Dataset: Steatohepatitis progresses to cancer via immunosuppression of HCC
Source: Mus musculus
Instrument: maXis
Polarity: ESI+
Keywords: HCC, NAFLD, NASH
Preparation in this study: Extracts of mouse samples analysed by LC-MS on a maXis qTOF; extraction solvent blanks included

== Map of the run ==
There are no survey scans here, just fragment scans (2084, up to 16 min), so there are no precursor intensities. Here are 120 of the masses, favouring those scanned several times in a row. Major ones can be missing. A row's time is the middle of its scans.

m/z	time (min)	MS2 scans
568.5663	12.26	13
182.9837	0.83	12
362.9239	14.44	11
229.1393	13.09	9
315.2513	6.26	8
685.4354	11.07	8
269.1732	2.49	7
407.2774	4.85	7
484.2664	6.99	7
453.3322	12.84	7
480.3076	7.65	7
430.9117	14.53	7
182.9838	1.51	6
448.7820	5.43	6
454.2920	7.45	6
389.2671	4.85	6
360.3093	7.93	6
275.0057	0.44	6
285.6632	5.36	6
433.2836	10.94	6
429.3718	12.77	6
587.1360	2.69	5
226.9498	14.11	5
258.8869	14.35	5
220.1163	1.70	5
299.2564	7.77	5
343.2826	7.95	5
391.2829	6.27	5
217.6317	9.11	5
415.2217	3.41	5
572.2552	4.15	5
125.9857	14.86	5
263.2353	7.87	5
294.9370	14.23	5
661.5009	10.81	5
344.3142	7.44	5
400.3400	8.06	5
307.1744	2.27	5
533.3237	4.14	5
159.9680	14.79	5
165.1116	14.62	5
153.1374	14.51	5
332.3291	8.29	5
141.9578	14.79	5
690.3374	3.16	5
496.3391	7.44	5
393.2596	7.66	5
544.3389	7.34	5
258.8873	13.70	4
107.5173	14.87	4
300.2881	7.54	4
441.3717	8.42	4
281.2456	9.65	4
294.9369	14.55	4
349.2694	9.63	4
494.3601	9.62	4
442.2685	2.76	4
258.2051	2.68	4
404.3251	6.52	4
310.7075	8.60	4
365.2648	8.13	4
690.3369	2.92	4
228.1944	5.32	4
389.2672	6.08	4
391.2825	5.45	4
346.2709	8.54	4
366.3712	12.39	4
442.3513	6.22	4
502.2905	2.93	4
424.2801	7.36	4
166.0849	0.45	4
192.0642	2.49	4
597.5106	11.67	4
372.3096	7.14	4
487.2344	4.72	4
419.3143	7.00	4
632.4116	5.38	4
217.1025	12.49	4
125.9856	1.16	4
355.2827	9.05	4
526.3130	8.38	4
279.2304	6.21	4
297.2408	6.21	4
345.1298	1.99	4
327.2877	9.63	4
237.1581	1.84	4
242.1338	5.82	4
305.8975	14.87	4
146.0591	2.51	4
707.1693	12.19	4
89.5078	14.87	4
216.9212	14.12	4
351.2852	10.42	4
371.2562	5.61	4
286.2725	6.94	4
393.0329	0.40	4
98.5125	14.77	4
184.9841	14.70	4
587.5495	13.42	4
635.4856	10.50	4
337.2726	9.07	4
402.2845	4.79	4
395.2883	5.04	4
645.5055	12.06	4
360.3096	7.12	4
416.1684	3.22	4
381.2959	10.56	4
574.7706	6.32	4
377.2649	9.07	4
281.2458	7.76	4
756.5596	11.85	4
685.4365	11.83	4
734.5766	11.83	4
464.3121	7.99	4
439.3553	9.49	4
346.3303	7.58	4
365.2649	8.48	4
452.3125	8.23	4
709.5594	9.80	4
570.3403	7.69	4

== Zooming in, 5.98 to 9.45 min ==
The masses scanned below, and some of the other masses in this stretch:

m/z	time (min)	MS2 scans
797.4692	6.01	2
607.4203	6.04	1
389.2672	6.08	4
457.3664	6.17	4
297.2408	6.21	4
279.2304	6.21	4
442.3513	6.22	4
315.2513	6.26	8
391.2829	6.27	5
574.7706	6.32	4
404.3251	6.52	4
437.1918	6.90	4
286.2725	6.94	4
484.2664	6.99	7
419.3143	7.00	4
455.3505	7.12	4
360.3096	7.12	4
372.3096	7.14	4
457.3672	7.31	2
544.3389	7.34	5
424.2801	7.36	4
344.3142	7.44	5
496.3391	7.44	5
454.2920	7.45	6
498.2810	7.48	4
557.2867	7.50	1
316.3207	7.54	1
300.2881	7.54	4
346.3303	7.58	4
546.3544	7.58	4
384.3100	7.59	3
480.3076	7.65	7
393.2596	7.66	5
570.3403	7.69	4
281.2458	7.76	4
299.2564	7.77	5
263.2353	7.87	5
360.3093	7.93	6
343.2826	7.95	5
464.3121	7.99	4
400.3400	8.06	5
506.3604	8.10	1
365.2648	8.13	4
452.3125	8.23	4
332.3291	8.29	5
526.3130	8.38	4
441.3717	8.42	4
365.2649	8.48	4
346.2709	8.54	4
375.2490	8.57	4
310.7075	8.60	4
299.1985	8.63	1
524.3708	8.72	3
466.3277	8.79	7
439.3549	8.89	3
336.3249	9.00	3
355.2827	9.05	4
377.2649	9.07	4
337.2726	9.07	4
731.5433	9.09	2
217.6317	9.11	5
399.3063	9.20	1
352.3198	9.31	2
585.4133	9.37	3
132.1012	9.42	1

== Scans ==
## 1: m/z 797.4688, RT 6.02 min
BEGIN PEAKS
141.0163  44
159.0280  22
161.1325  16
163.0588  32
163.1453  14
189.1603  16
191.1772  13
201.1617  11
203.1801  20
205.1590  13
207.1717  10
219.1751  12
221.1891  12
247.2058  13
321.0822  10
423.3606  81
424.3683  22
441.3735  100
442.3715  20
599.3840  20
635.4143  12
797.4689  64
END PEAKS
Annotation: Tentatively Soyasaponin III, CC1(C)CC(O)C2(C)CCC3(C)C(=CCC4C5(C)CCC(OC6OC(C(=O)O)C(O)C(O)C6OC6OC(CO)C(O)C(O)C6O)C(C)(CO)C5CCC43C)C2C1 or a related isomer (C42H68O14, [M+H]+). Estimated probability 0.66. Likely class: Prenol lipids.
Peak formulas, by exact mass:
- 159.0280: C6H7O5+
- 161.1325: C12H17+
- 163.0588: C6H11O5+
- 203.1801: C15H23+
- 205.1590: C14H21O+
- 219.1751: C15H23O+
- 221.1891: C15H25O+
- 247.2058: C17H27O+
- 321.0822: C12H17O10+
- 423.3606: C30H47O+
- 424.3683: C30H48O+•
- 441.3735: C30H49O2+
- 635.4143: C36H59O9+
- 797.4689: C42H69O14+ (precursor)

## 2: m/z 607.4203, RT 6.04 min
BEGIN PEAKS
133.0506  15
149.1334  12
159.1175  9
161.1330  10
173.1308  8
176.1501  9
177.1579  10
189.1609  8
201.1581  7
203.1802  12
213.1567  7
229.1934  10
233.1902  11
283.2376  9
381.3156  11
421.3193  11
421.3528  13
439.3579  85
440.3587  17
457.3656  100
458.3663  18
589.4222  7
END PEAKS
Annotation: C35H59O8+; most likely C35H58O8 as [M+H]+. No structure assigned. Estimated probability 0.88. Likely class: Prenol lipids.
Peak formulas, by exact mass:
- 149.1334: C11H17+
- 159.1175: C12H15+
- 161.1330: C12H17+
- 203.1802: C15H23+
- 229.1934: C17H25+
- 233.1902: C16H25O+
- 381.3156: C27H41O+
- 421.3528: C23H49O6+
- 439.3579: C30H47O2+
- 457.3656: C30H49O3+

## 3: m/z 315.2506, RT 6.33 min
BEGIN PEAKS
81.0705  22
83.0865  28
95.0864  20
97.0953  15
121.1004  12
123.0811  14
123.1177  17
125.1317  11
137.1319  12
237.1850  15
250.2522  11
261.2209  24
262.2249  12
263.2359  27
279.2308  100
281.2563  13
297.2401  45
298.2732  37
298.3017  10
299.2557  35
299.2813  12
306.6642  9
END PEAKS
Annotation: C18H35O4+; most likely C18H34O4 as [M+H]+. No structure assigned. Estimated probability 0.78.
Peak formulas, by exact mass:
- 81.0705: C6H9+
- 83.0865: C6H11+
- 95.0864: C7H11+
- 121.1004: C9H13+
- 123.0811: C8H11O+
- 123.1177: C9H15+
- 125.1317: C9H17+
- 137.1319: C10H17+
- 237.1850: C15H25O2+
- 261.2209: C18H29O+ (3 H2O lost)
- 279.2308: C18H31O2+ (2 H2O lost)
- 297.2401: C18H33O3+ (H2O lost)

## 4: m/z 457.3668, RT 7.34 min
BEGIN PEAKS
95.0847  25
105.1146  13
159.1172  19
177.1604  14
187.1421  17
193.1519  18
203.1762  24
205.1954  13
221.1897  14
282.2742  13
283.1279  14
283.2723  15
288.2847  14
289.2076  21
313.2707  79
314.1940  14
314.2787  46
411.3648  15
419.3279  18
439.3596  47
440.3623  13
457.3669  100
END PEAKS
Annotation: Composition C30H49O3+; not identified further.

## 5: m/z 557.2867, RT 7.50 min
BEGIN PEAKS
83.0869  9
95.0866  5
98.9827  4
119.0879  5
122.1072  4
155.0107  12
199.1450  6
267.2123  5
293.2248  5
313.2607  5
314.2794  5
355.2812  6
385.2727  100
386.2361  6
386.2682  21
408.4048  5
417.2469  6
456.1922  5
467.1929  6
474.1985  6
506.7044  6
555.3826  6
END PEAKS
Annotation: A weak lead: LPG 22:6, C28H45O9P, [M+H]+. Estimated probability 0.58.
Peak formulas, by exact mass:
- 155.0107: C3H8O5P+
- 267.2123: C20H27+

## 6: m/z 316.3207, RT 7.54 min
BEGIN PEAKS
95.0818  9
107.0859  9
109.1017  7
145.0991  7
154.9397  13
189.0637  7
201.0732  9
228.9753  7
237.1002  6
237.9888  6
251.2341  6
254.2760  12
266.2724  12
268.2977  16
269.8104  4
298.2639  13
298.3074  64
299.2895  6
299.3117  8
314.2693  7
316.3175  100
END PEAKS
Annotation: Fragments with one fitting formula: 109.1017 C8H13+, 107.0859 C8H11+. No confident formula. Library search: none.

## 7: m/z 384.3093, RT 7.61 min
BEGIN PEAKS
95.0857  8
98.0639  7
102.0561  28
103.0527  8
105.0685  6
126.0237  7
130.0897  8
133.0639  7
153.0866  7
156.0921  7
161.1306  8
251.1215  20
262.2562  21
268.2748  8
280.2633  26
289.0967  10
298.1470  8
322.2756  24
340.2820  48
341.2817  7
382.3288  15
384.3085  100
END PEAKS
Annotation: Tentative composition C22H42NO4+.

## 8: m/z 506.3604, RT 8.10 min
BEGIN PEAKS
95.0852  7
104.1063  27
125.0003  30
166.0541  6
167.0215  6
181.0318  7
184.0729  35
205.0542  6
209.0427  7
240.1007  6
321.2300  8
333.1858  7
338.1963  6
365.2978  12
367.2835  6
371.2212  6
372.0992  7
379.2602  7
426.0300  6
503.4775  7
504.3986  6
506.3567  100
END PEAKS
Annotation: A weak lead: LPC O-18:2, C26H52NO6P, [M+H]+.

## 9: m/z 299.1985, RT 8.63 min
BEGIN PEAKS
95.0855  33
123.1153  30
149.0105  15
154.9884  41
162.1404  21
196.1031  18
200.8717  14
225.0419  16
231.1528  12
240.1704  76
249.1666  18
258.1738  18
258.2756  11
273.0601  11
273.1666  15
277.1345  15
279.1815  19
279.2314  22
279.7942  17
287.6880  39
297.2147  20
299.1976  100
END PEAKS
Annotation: Fragments with one fitting formula: 95.0855 C7H11+. No confident formula. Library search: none.

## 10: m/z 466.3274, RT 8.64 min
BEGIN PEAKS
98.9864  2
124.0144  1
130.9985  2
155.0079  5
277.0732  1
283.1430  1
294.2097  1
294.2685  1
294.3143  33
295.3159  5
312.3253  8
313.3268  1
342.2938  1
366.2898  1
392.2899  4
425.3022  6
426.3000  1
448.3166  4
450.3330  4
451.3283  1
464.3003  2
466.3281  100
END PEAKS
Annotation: C23H49NO6P+; most likely C23H48NO6P as [M+H]+. No structure assigned. Estimated probability 0.93. Likely class: Glycerophospholipids.
Peak formulas, by exact mass:
- 294.3143: C20H40N+
- 312.3253: C20H42NO+
- 392.2899: C20H43NO4P+ (C3H6O2 lost)
- 425.3022: C21H46O6P+ (C2H3N lost)
- 426.3000: C20H45NO6P+ (C3H4 lost)
- 448.3166: C23H47NO5P+ (H2O lost)
- 466.3281: C23H49NO6P+ (precursor)
Possible structures for C23H48NO6P [M+H]+ (probability):
- CCCCCCCCC=CCCCCCCCCNCCOP(=O)(O)OCC(O)CO (in silico) (0.09)
- something else (0.91)

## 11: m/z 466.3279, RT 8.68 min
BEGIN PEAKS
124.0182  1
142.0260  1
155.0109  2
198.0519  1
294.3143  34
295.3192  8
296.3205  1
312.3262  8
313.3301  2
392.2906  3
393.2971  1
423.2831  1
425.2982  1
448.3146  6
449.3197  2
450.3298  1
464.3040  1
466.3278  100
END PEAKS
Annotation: C23H49NO6P+; most likely C23H48NO6P as [M+H]+. No structure assigned. Estimated probability 0.97. Likely class: Glycerophospholipids.
Peak formulas, by exact mass:
- 155.0109: C3H8O5P+
- 198.0519: C5H13NO5P+
- 294.3143: C20H40N+
- 312.3262: C20H42NO+
- 392.2906: C20H43NO4P+ (C3H6O2 lost)
- 466.3278: C23H49NO6P+ (precursor)
Possible structures for C23H48NO6P [M+H]+ (probability):
- CCCCCCCCC=CCCCCCCCCNCCOP(=O)(O)OCC(O)CO (in silico) (0.09)
- something else (0.91)

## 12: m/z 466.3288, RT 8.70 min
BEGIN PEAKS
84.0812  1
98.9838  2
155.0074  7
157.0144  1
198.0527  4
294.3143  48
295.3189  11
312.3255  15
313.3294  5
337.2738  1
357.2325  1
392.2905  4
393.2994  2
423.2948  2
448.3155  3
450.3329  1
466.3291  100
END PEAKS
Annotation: C23H49NO6P+; most likely C23H48NO6P as [M+H]+. No structure assigned. Estimated probability 0.96. Likely class: Glycerophospholipids.
Peak formulas, by exact mass:
- 198.0527: C5H13NO5P+
- 294.3143: C20H40N+
- 312.3255: C20H42NO+
- 392.2905: C20H43NO4P+ (C3H6O2 lost)
- 448.3155: C23H47NO5P+ (H2O lost)
- 466.3291: C23H49NO6P+ (precursor)
Possible structures for C23H48NO6P [M+H]+ (probability):
- CCCCCCCCC=CCCCCCCCCNCCOP(=O)(O)OCC(O)CO (in silico) (0.09)
- something else (0.91)

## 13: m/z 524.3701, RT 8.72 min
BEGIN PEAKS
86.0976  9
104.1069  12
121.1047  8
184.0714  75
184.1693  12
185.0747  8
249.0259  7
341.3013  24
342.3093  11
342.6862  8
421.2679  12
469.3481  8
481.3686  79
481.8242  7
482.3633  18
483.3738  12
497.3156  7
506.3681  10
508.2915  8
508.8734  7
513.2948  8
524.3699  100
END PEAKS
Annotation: [M+H]+ of LPC 18:0, C26H54NO7P (rule-based lipid annotation).
Peak formulas, by exact mass:
- 104.1069: C5H14NO+
- 184.1693: C11H22NO+
- 482.3633: C24H53NO6P+ (C2H2O lost)
- 524.3699: C26H55NO7P+ (precursor)

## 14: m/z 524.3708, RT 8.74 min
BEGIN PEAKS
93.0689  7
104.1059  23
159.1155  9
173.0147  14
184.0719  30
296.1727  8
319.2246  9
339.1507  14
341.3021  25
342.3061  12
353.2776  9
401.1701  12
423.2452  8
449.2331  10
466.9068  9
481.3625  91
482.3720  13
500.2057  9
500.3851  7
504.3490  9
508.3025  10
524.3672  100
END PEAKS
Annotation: Fragments are those of a lysophosphatidylcholine. Mass fits LPC 18:0, C26H54NO7P, as [M+H]+.
Peak formulas, by exact mass:
- 93.0689: C7H9+
- 104.1059: C5H14NO+
- 184.0719: C5H15NO4P+
- 481.3625: C25H54O6P+ (HNCO lost)
- 524.3672: C26H55NO7P+ (precursor)

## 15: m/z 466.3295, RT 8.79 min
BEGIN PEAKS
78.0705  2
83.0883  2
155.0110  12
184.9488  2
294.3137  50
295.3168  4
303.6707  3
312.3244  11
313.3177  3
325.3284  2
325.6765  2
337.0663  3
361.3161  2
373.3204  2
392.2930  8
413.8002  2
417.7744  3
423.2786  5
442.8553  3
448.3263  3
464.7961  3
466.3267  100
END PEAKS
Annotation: Composition C23H49NO6P+; not identified further. Estimated probability 0.93. Likely class: Glycerophospholipids.
Peak formulas, by exact mass:
- 155.0110: C3H8O5P+
- 294.3137: C20H40N+
- 312.3244: C20H42NO+
- 392.2930: C20H43NO4P+ (C3H6O2 lost)
- 466.3267: C23H49NO6P+ (precursor)

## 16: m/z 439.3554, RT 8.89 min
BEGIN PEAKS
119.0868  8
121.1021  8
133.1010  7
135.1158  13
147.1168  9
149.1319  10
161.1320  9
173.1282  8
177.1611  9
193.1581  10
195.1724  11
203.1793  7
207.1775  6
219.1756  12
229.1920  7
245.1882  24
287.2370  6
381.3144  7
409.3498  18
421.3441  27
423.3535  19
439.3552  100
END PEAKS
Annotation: Composition C30H47O2+; not identified further. Estimated probability 1.00.
Peak formulas, by exact mass:
- 121.1021: C9H13+
- 133.1010: C10H13+
- 135.1158: C10H15+
- 147.1168: C11H15+
- 149.1319: C11H17+
- 161.1320: C12H17+
- 193.1581: C13H21O+
- 203.1793: C15H23+
- 219.1756: C15H23O+
- 245.1882: C17H25O+
- 287.2370: C20H31O+
- 381.3144: C27H41O+ (C3H6O lost)
- 421.3441: C30H45O+ (H2O lost)
- 439.3552: C30H47O2+ (precursor)

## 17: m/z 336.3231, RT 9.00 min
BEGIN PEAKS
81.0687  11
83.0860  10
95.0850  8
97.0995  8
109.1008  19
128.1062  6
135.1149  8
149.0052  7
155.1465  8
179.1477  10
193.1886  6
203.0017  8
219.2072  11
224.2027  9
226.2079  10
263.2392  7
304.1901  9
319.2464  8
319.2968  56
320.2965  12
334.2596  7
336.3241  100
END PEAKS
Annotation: Composition C22H42NO+; not identified further. A better scan would help confirm this.

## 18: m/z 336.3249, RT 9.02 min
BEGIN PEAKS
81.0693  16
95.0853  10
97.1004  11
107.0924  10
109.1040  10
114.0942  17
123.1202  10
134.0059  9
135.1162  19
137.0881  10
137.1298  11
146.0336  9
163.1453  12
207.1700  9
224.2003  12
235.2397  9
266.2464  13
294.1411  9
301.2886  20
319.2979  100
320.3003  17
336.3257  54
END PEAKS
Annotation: Composition C22H42NO+; not identified further. Estimated probability 0.97.
Peak formulas, by exact mass:
- 81.0693: C6H9+
- 95.0853: C7H11+
- 97.1004: C7H13+
- 135.1162: C10H15+
- 224.2003: C14H26NO+
- 266.2464: C17H32NO+ (C5H10 lost)
- 301.2886: C22H37+ (H2O + NH3 lost)
- 319.2979: C22H39O+ (NH3 lost)
- 336.3257: C22H42NO+ (precursor)

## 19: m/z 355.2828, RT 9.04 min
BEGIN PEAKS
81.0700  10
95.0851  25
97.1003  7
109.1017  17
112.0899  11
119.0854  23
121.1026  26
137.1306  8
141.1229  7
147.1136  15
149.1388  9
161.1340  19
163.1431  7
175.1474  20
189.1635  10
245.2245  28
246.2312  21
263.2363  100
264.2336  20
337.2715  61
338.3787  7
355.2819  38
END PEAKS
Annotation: Level 3: C21H38O4 | [M+H]+ | MG 18:2 or isomer. Belongs to monoacylglycerol.
Peak formulas, by exact mass:
- 81.0700: C6H9+
- 95.0851: C7H11+
- 97.1003: C7H13+
- 109.1017: C8H13+
- 119.0854: C9H11+
- 175.1474: C13H19+
- 189.1635: C14H21+
- 245.2245: C18H29+
- 263.2363: C18H31O+ (C3H8O3 lost)
- 337.2715: C21H37O3+ (H2O lost)
- 355.2819: C21H39O4+ (precursor)

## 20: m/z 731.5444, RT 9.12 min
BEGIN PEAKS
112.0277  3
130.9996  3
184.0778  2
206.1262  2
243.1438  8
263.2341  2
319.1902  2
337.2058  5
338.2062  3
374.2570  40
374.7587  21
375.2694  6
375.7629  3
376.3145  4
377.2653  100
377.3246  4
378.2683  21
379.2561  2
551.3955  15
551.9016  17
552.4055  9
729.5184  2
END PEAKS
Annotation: Appears at about the same time as scan 19, and together they fit one molecule, C21H38O4, as [M+H]+ there and [2M+Na]+ here. That would make the ion C42H76NaO8+.
Peak formulas, by exact mass:
- 375.2694: C27H35O+
- 377.2653: C21H38NaO4+
- 551.3955: C32H55O7+

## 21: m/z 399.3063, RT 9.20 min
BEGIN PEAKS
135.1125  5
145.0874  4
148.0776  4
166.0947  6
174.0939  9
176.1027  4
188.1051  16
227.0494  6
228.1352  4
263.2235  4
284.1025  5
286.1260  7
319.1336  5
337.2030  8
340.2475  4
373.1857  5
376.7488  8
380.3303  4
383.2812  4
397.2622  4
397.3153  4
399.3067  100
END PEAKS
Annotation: Fragments with one fitting formula: 135.1125 C5H15N2O2+. No confident formula. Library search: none.

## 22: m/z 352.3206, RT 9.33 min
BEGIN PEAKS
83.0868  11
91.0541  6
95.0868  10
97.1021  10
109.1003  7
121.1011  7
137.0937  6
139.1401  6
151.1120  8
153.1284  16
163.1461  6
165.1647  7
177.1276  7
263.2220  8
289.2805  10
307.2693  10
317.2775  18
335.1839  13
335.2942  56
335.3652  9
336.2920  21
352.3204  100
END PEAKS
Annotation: Tentative composition C22H42NO2+. A better scan would help confirm this.

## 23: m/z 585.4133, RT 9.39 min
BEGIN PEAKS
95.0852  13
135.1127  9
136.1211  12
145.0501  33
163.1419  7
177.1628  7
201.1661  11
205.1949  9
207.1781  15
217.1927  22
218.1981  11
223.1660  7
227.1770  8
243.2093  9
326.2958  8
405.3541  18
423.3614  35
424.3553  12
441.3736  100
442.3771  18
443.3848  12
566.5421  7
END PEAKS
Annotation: Composition C36H57O6+; not identified further. Estimated probability 0.90.
Peak formulas, by exact mass:
- 95.0852: C7H11+
- 145.0501: C6H9O4+
- 177.1628: C13H21+
- 205.1949: C15H25+
- 243.2093: C18H27+
- 423.3614: C30H47O+
- 441.3736: C30H49O2+
- 443.3848: C30H51O2+

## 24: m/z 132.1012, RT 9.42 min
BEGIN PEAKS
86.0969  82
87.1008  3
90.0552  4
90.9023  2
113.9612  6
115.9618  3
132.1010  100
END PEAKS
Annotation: C6H14NO2+; most likely C6H13NO2 as [M+H]+. No structure assigned. Estimated probability 0.99. Likely class: Carboxylic acids and derivatives.
Peak formulas, by exact mass:
- 86.0969: C5H12N+ (CH2O2 lost)
- 90.0552: C3H8NO2+ (C3H6 lost)
- 132.1010: C6H14NO2+ (precursor)
Possible structures for C6H13NO2 [M+H]+ (probability):
- Leucine, CC(C)CC(N)C(=O)O (0.50)
- 2-(propylamino)propanoic acid, CCCNC(C)C(=O)O (0.04)
- 2-(propan-2-ylamino)propanoic acid, CC(C)NC(C)C(=O)O (0.04)
- something else (0.42)

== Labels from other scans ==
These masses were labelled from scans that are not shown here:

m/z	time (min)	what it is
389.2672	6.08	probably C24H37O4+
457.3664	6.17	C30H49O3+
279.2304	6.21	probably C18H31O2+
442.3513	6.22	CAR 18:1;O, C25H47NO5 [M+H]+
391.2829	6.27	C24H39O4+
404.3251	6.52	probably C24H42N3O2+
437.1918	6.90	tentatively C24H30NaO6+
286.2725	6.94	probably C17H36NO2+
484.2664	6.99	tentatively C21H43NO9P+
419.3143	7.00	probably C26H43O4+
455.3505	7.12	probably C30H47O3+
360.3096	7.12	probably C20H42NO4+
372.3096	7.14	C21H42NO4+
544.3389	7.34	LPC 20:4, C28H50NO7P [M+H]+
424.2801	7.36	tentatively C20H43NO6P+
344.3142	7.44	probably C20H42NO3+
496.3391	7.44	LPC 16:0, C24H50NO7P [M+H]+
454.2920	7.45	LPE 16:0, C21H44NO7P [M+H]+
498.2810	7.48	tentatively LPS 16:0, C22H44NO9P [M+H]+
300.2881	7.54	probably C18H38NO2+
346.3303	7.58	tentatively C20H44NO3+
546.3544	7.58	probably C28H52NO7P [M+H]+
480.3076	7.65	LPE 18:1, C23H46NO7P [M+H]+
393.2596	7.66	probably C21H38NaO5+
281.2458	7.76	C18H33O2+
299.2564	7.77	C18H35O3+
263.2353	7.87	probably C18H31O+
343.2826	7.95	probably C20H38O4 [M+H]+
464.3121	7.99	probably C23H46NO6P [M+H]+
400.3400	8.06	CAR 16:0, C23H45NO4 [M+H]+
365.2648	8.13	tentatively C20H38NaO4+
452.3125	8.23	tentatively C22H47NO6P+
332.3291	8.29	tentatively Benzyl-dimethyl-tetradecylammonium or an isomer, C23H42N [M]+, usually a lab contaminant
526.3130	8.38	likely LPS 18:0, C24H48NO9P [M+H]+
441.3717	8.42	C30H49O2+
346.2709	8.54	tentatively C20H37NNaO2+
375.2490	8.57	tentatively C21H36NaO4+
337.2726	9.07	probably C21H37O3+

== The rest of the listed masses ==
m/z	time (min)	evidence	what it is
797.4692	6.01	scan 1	tentatively Soyasaponin III or an isomer, C42H68O14 [M+H]+
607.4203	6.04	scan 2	probably C35H58O8 [M+H]+
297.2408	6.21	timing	probably [M+H-H2O]+ of the molecule that gives 315.2513 (C18H34O4)
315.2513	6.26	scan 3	probably C18H34O4 [M+H]+
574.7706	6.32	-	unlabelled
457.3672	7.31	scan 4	probably C30H49O3+
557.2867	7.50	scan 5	tentatively LPG 22:6, C28H45O9P [M+H]+
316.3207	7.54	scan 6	unlabelled
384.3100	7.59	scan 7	tentatively C22H42NO4+
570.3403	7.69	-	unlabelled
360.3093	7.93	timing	probably [M+NH4]+ of the molecule that gives 343.2826 (C20H38O4)
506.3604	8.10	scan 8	tentatively LPC O-18:2, C26H52NO6P [M+H]+
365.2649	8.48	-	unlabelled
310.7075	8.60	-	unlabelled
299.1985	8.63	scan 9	unlabelled
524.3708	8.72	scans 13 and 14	LPC 18:0, C26H54NO7P [M+H]+
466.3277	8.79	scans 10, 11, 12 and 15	probably C23H48NO6P [M+H]+
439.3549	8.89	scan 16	C30H47O2+
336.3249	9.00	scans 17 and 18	probably C22H42NO+
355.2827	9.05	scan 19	tentatively MG 18:2 or an isomer, C21H38O4 [M+H]+
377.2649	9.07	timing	probably [M+Na]+ of the molecule that gives 355.2827 (tentatively MG 18:2 or an isomer)
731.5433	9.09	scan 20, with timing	probably [2M+Na]+ of the molecule that gives 355.2827 (tentatively MG 18:2 or an isomer)
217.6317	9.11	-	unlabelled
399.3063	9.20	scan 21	unlabelled
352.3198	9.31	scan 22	tentatively C22H42NO2+
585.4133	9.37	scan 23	C36H57O6+
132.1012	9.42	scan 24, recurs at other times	probably C6H13NO2 [M+H]+ (perhaps background, or a peak's tail)

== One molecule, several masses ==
- At 6.26 min, 2 masses probably come from one molecule, C18H34O4: 315.2513 [M+H]+ and 297.2408 [M+H-H2O]+.
- At 7.95 min, 2 masses probably come from one molecule, C20H38O4: 343.2826 [M+H]+ and 360.3093 [M+NH4]+.
- At 9.05 min, 3 masses probably come from one molecule, tentatively MG 18:2 or an isomer (C21H38O4): 355.2827 [M+H]+, 377.2649 [M+Na]+ and 731.5433 [2M+Na]+.